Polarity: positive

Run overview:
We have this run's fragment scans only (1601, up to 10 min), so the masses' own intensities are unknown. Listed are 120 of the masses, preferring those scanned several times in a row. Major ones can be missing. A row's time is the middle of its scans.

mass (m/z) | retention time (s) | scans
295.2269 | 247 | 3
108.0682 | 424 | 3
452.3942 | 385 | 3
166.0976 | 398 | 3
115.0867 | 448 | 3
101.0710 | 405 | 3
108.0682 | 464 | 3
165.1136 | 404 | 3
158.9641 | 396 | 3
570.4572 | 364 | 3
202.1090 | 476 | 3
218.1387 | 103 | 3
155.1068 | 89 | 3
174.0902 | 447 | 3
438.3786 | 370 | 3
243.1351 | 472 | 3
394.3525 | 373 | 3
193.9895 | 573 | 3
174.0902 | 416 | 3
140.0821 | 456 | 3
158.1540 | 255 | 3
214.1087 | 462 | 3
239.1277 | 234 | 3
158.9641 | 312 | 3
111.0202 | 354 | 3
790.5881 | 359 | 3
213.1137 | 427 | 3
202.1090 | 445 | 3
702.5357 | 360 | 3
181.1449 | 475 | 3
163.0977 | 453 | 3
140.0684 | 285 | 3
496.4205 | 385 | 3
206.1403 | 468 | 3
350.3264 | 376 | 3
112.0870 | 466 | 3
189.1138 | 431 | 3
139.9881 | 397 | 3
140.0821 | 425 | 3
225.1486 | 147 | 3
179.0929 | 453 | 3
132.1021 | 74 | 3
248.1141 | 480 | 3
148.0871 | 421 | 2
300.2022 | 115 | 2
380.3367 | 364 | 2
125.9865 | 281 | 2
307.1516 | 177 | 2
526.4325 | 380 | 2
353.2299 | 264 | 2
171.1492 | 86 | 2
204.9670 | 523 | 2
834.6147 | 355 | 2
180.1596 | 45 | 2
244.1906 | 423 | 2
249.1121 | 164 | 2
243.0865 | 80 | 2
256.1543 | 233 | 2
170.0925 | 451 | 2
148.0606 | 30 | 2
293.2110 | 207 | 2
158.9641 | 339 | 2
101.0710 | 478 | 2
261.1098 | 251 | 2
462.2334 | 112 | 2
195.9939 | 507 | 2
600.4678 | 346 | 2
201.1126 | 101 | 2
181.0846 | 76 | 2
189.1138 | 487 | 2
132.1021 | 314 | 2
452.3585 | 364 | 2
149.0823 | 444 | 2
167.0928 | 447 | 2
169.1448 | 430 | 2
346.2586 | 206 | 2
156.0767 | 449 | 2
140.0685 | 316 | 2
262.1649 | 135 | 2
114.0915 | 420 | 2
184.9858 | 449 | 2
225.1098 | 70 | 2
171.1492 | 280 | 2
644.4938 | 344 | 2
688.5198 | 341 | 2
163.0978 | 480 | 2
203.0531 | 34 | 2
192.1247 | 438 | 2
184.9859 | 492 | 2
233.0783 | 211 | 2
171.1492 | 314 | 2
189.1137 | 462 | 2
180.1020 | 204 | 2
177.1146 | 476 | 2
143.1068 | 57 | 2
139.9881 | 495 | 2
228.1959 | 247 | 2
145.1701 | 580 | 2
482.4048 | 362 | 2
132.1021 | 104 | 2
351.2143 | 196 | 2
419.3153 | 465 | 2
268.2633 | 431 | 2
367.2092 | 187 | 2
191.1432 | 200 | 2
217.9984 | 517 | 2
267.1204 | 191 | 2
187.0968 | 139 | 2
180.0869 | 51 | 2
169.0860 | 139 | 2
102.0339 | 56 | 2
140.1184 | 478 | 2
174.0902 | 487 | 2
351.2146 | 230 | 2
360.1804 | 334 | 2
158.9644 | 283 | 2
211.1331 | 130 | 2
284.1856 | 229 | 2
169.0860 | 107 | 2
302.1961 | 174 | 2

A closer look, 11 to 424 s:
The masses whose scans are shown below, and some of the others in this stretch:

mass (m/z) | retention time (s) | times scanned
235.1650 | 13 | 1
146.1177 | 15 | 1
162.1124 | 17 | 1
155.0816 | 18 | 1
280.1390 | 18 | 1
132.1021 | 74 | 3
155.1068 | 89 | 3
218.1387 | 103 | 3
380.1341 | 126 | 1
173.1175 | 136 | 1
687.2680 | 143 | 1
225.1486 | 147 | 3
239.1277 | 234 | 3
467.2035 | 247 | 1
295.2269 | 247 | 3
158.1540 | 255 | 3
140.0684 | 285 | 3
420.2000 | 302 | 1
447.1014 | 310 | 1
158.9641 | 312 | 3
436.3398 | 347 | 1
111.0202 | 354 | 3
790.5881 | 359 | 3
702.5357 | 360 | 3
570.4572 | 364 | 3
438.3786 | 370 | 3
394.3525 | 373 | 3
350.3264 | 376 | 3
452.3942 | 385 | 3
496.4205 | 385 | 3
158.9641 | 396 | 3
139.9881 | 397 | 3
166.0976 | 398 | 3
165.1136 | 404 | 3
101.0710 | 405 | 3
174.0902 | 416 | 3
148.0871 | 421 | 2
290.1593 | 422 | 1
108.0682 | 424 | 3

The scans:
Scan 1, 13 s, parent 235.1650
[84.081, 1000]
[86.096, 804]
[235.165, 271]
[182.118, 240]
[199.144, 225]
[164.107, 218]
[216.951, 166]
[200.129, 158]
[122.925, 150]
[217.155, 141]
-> Ion formula C10H23N2O4+; adduct and structure open. Estimated probability 1.00.
Peak assignments: 84.081 C5H10N+ (loss of C5H13NO4); 86.096 C5H12N+ (loss of C5H11NO4); 164.107 C10H14NO+; 182.118 C10H16NO2+ (loss of 2 H2O + NH3); 199.144 C10H19N2O2+ (loss of 2 H2O); 200.129 C10H18NO3+ (loss of H2O + NH3); 217.155 C10H21N2O3+ (loss of H2O); 235.165 C10H23N2O4+ precursor

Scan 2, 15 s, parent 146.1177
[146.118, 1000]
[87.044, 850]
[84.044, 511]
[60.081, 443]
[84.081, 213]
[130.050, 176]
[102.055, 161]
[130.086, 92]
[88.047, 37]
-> Ion formula C7H16NO2+; adduct and structure open. Estimated probability 1.00.
Peak assignments: 60.081 C3H10N+ (loss of C4H6O2); 84.044 C4H6NO+; 84.081 C5H10N+ (loss of C2H6O2); 87.044 C4H7O2+ (loss of C3H9N); 102.055 C4H8NO2+ (loss of C3H8); 130.086 C6H12NO2+ (loss of CH4); 146.118 C7H16NO2+ precursor

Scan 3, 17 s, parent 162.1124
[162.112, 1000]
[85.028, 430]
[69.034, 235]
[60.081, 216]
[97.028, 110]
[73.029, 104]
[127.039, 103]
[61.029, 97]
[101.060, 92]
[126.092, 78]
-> Ion formula C7H16NO3+; adduct and structure open. Estimated probability 1.00.
Peak assignments: 60.081 C3H10N+ (loss of C4H6O3); 61.029 C2H5O2+ (loss of C5H11NO); 69.034 C4H5O+; 73.029 C3H5O2+ (loss of C4H11NO); 85.028 C4H5O2+; 101.060 C5H9O2+ (loss of C2H7NO); 126.092 C7H12NO+ (loss of 2 H2O); 162.112 C7H16NO3+ precursor

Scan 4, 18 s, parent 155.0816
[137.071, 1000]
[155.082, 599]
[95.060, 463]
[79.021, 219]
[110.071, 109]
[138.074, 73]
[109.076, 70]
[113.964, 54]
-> C7H11N2O2+; most likely C7H10N2O2 as [M+H]+. No structure assigned. Estimated probability 0.97.
Candidates for C7H10N2O2 [M+H]+, with the chance of each: 3-(1-methylimidazol-4-yl)propanoic acid, Cn1cnc(CCC(=O)O)c1, p=0.13; other, p=0.87
Peak assignments: 95.060 C5H7N2+ (loss of C2H4O2); 109.076 C6H9N2+ (loss of CH2O2); 137.071 C7H9N2O+ (loss of H2O); 155.082 C7H11N2O2+ precursor

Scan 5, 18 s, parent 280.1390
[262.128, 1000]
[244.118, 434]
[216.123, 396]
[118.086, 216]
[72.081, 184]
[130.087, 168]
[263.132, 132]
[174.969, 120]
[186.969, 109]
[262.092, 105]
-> C11H22NO7+; most likely C11H21NO7 as [M+H]+. No structure assigned. Estimated probability 0.98. Class: Carboxylic acids and derivatives.
Candidates for C11H21NO7 [M+H]+, with the chance of each: N-(1-Deoxy-1-fructosyl)valine, CC(C)C(NCC1(O)OC(CO)C(O)C1O)C(=O)O, p=0.15; CC(C)C(NCC(=O)C(O)C(O)C(O)CO)C(=O)O, p=0.08; N-(1-deoxy-fructopyranos-1-yl)-valine betaine, CC(C)C(NCC1(O)OCC(O)C(O)C1O)C(=O)O, p=0.07; other, p=0.70
Peak assignments: 72.081 C4H10N+; 118.086 C5H12NO2+ (loss of C6H10O5); 130.087 C6H12NO2+ (loss of C5H10O5); 216.123 C10H18NO4+ (loss of CH2O2 + H2O); 244.118 C11H18NO5+ (loss of 2 H2O); 262.128 C11H20NO6+ (loss of H2O)

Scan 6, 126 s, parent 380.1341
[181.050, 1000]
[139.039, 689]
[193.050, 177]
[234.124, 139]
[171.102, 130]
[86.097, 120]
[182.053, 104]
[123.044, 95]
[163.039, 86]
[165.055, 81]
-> C18H22NO8+; most likely C18H18O8 as [M+NH4]+. No structure assigned. Estimated probability 0.89.
Peak assignments: 123.044 C7H7O2+; 139.039 C7H7O3+; 163.039 C9H7O3+; 165.055 C9H9O3+; 171.102 C9H15O3+; 181.050 C9H9O4+ (loss of C9H13NO4); 193.050 C10H9O4+ (loss of C8H13NO4)

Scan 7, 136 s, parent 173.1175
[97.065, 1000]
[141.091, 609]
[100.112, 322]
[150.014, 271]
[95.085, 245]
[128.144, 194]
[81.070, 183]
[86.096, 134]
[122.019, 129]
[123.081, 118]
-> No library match. No formula scored well. Precursor loses CH4O to 141.091. Fragments with one fitting formula: 141.091 C8H13O2+, 100.112 C6H14N+, 97.065 C6H9O+, 95.085 C7H11+, 81.070 C6H9+.

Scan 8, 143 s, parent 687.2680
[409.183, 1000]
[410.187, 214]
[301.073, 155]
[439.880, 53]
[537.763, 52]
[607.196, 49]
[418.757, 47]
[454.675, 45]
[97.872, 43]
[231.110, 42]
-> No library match. Ranked ion formulas (unconfirmed): C39H40N2NaO8+ 0.11.

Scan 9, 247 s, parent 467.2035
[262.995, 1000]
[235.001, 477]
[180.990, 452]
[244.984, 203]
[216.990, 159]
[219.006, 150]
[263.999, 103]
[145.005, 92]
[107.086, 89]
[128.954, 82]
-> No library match. No formula scored well. Fragments with one fitting formula: 107.086 C8H11+.

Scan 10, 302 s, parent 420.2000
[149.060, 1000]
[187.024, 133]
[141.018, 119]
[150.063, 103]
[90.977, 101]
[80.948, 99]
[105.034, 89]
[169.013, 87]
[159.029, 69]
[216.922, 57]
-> Likely 2-[2-[2-(2-benzoyloxyethoxy)ethoxy]ethoxy]ethyl benzoate, O=C(OCCOCCOCCOCCOC(=O)c1ccccc1)c1ccccc1 (C22H26O7, [M+NH4]+). Estimated probability 0.72. Class: Benzene and substituted derivatives.
Candidates for C22H26O7 [M+NH4]+, with the chance of each: 2-[2-[2-(2-benzoyloxyethoxy)ethoxy]ethoxy]ethyl benzoate, O=C(OCCOCCOCCOCCOC(=O)c1ccccc1)c1ccccc1, p=0.72; other, p=0.28
Peak assignments: 105.034 C7H5O+ benzoyl; 141.018 C6H5O4+; 149.060 C9H9O2+ (*CCOC(=O)c1ccccc1); 159.029 C6H7O5+; 169.013 C7H5O5+; 187.024 C7H7O6+

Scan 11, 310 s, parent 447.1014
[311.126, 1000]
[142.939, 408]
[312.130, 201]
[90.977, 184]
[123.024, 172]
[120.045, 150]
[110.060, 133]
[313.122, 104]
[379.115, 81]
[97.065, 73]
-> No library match. No formula scored well. Fragments with one fitting formula: 110.060 C6H8NO+, 97.065 C6H9O+.

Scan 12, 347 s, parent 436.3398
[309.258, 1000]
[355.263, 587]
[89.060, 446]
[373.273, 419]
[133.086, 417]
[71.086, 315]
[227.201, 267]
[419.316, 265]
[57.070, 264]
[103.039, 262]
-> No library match. No formula scored well. Fragments with one fitting formula: 133.086 C6H13O3+, 103.039 C4H7O3+, 89.060 C4H9O2+, 71.086 C5H11+, 57.070 C4H9+. Commonly read as 133.086 (polyethylene glycol unit), 89.060 (polyethylene glycol unit), though other structures fit.

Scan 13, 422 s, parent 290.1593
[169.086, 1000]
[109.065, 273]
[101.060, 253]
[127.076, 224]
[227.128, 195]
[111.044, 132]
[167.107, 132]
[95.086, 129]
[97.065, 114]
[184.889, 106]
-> C13H24NO6+; most likely C13H20O6 as [M+NH4]+. No structure assigned. Estimated probability 0.87.
Candidates for C13H20O6 [M+NH4]+, with the chance of each: 6,8-dioxotridecanedioic acid, O=C(O)CCCCC(=O)CC(=O)CCCCC(=O)O, p=0.05; CCC1CC(=O)OC(C)CC(=O)OC(C)CC(=O)O1, p=0.03; CC(C)(CC(=O)CC(=O)CC(C)(C)C(=O)O)C(=O)O (in silico), p=0.03; other, p=0.89
Peak assignments: 95.086 C7H11+ (loss of C6H13NO6); 97.065 C6H9O+ (loss of C7H15NO5); 101.060 C5H9O2+ (loss of C8H15NO4); 109.065 C7H9O+ (loss of C6H15NO5); 111.044 C6H7O2+ (loss of C7H17NO4); 127.076 C7H11O2+ (loss of C6H13NO4); 167.107 C10H15O2+ (loss of C3H9NO4); 169.086 C9H13O3+ (loss of C4H11NO3); 227.128 C12H19O4+ (loss of CH5NO2)

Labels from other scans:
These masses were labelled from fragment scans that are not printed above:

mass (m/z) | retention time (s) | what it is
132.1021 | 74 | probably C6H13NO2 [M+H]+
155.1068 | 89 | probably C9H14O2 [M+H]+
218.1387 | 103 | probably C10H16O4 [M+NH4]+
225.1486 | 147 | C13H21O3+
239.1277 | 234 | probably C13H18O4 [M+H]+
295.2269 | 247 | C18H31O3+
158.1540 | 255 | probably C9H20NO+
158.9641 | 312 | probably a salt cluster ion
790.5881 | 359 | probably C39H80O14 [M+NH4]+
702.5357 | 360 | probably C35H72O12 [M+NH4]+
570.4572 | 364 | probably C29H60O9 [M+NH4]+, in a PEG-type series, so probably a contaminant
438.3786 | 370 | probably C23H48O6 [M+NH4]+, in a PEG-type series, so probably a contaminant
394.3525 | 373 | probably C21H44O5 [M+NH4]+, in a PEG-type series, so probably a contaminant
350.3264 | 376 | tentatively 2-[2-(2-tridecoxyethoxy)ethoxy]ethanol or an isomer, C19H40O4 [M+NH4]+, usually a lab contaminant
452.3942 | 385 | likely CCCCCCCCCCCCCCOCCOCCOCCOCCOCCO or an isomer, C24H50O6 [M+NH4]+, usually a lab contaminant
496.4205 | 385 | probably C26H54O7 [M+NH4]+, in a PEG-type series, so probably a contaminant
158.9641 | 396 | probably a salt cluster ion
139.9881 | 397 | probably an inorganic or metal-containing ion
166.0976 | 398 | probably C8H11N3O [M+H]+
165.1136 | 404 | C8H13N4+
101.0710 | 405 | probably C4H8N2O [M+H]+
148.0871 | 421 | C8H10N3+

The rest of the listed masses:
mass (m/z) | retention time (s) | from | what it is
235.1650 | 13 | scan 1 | C10H23N2O4+
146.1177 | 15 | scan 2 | C7H16NO2+
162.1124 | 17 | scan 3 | C7H16NO3+
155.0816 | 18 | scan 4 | probably C7H10N2O2 [M+H]+
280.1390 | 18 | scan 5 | probably C11H21NO7 [M+H]+
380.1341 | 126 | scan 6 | probably C18H18O8 [M+NH4]+
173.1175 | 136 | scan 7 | no label
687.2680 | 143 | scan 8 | no label
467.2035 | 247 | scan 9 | no label
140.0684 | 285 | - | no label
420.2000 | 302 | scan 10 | likely 2-[2-[2-(2-benzoyloxyethoxy)ethoxy]ethoxy]ethyl benzoate, C22H26O7 [M+NH4]+, usually a lab contaminant
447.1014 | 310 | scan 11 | no label
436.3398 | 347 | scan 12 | no label
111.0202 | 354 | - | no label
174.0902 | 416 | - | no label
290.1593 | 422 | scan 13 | probably C13H20O6 [M+NH4]+
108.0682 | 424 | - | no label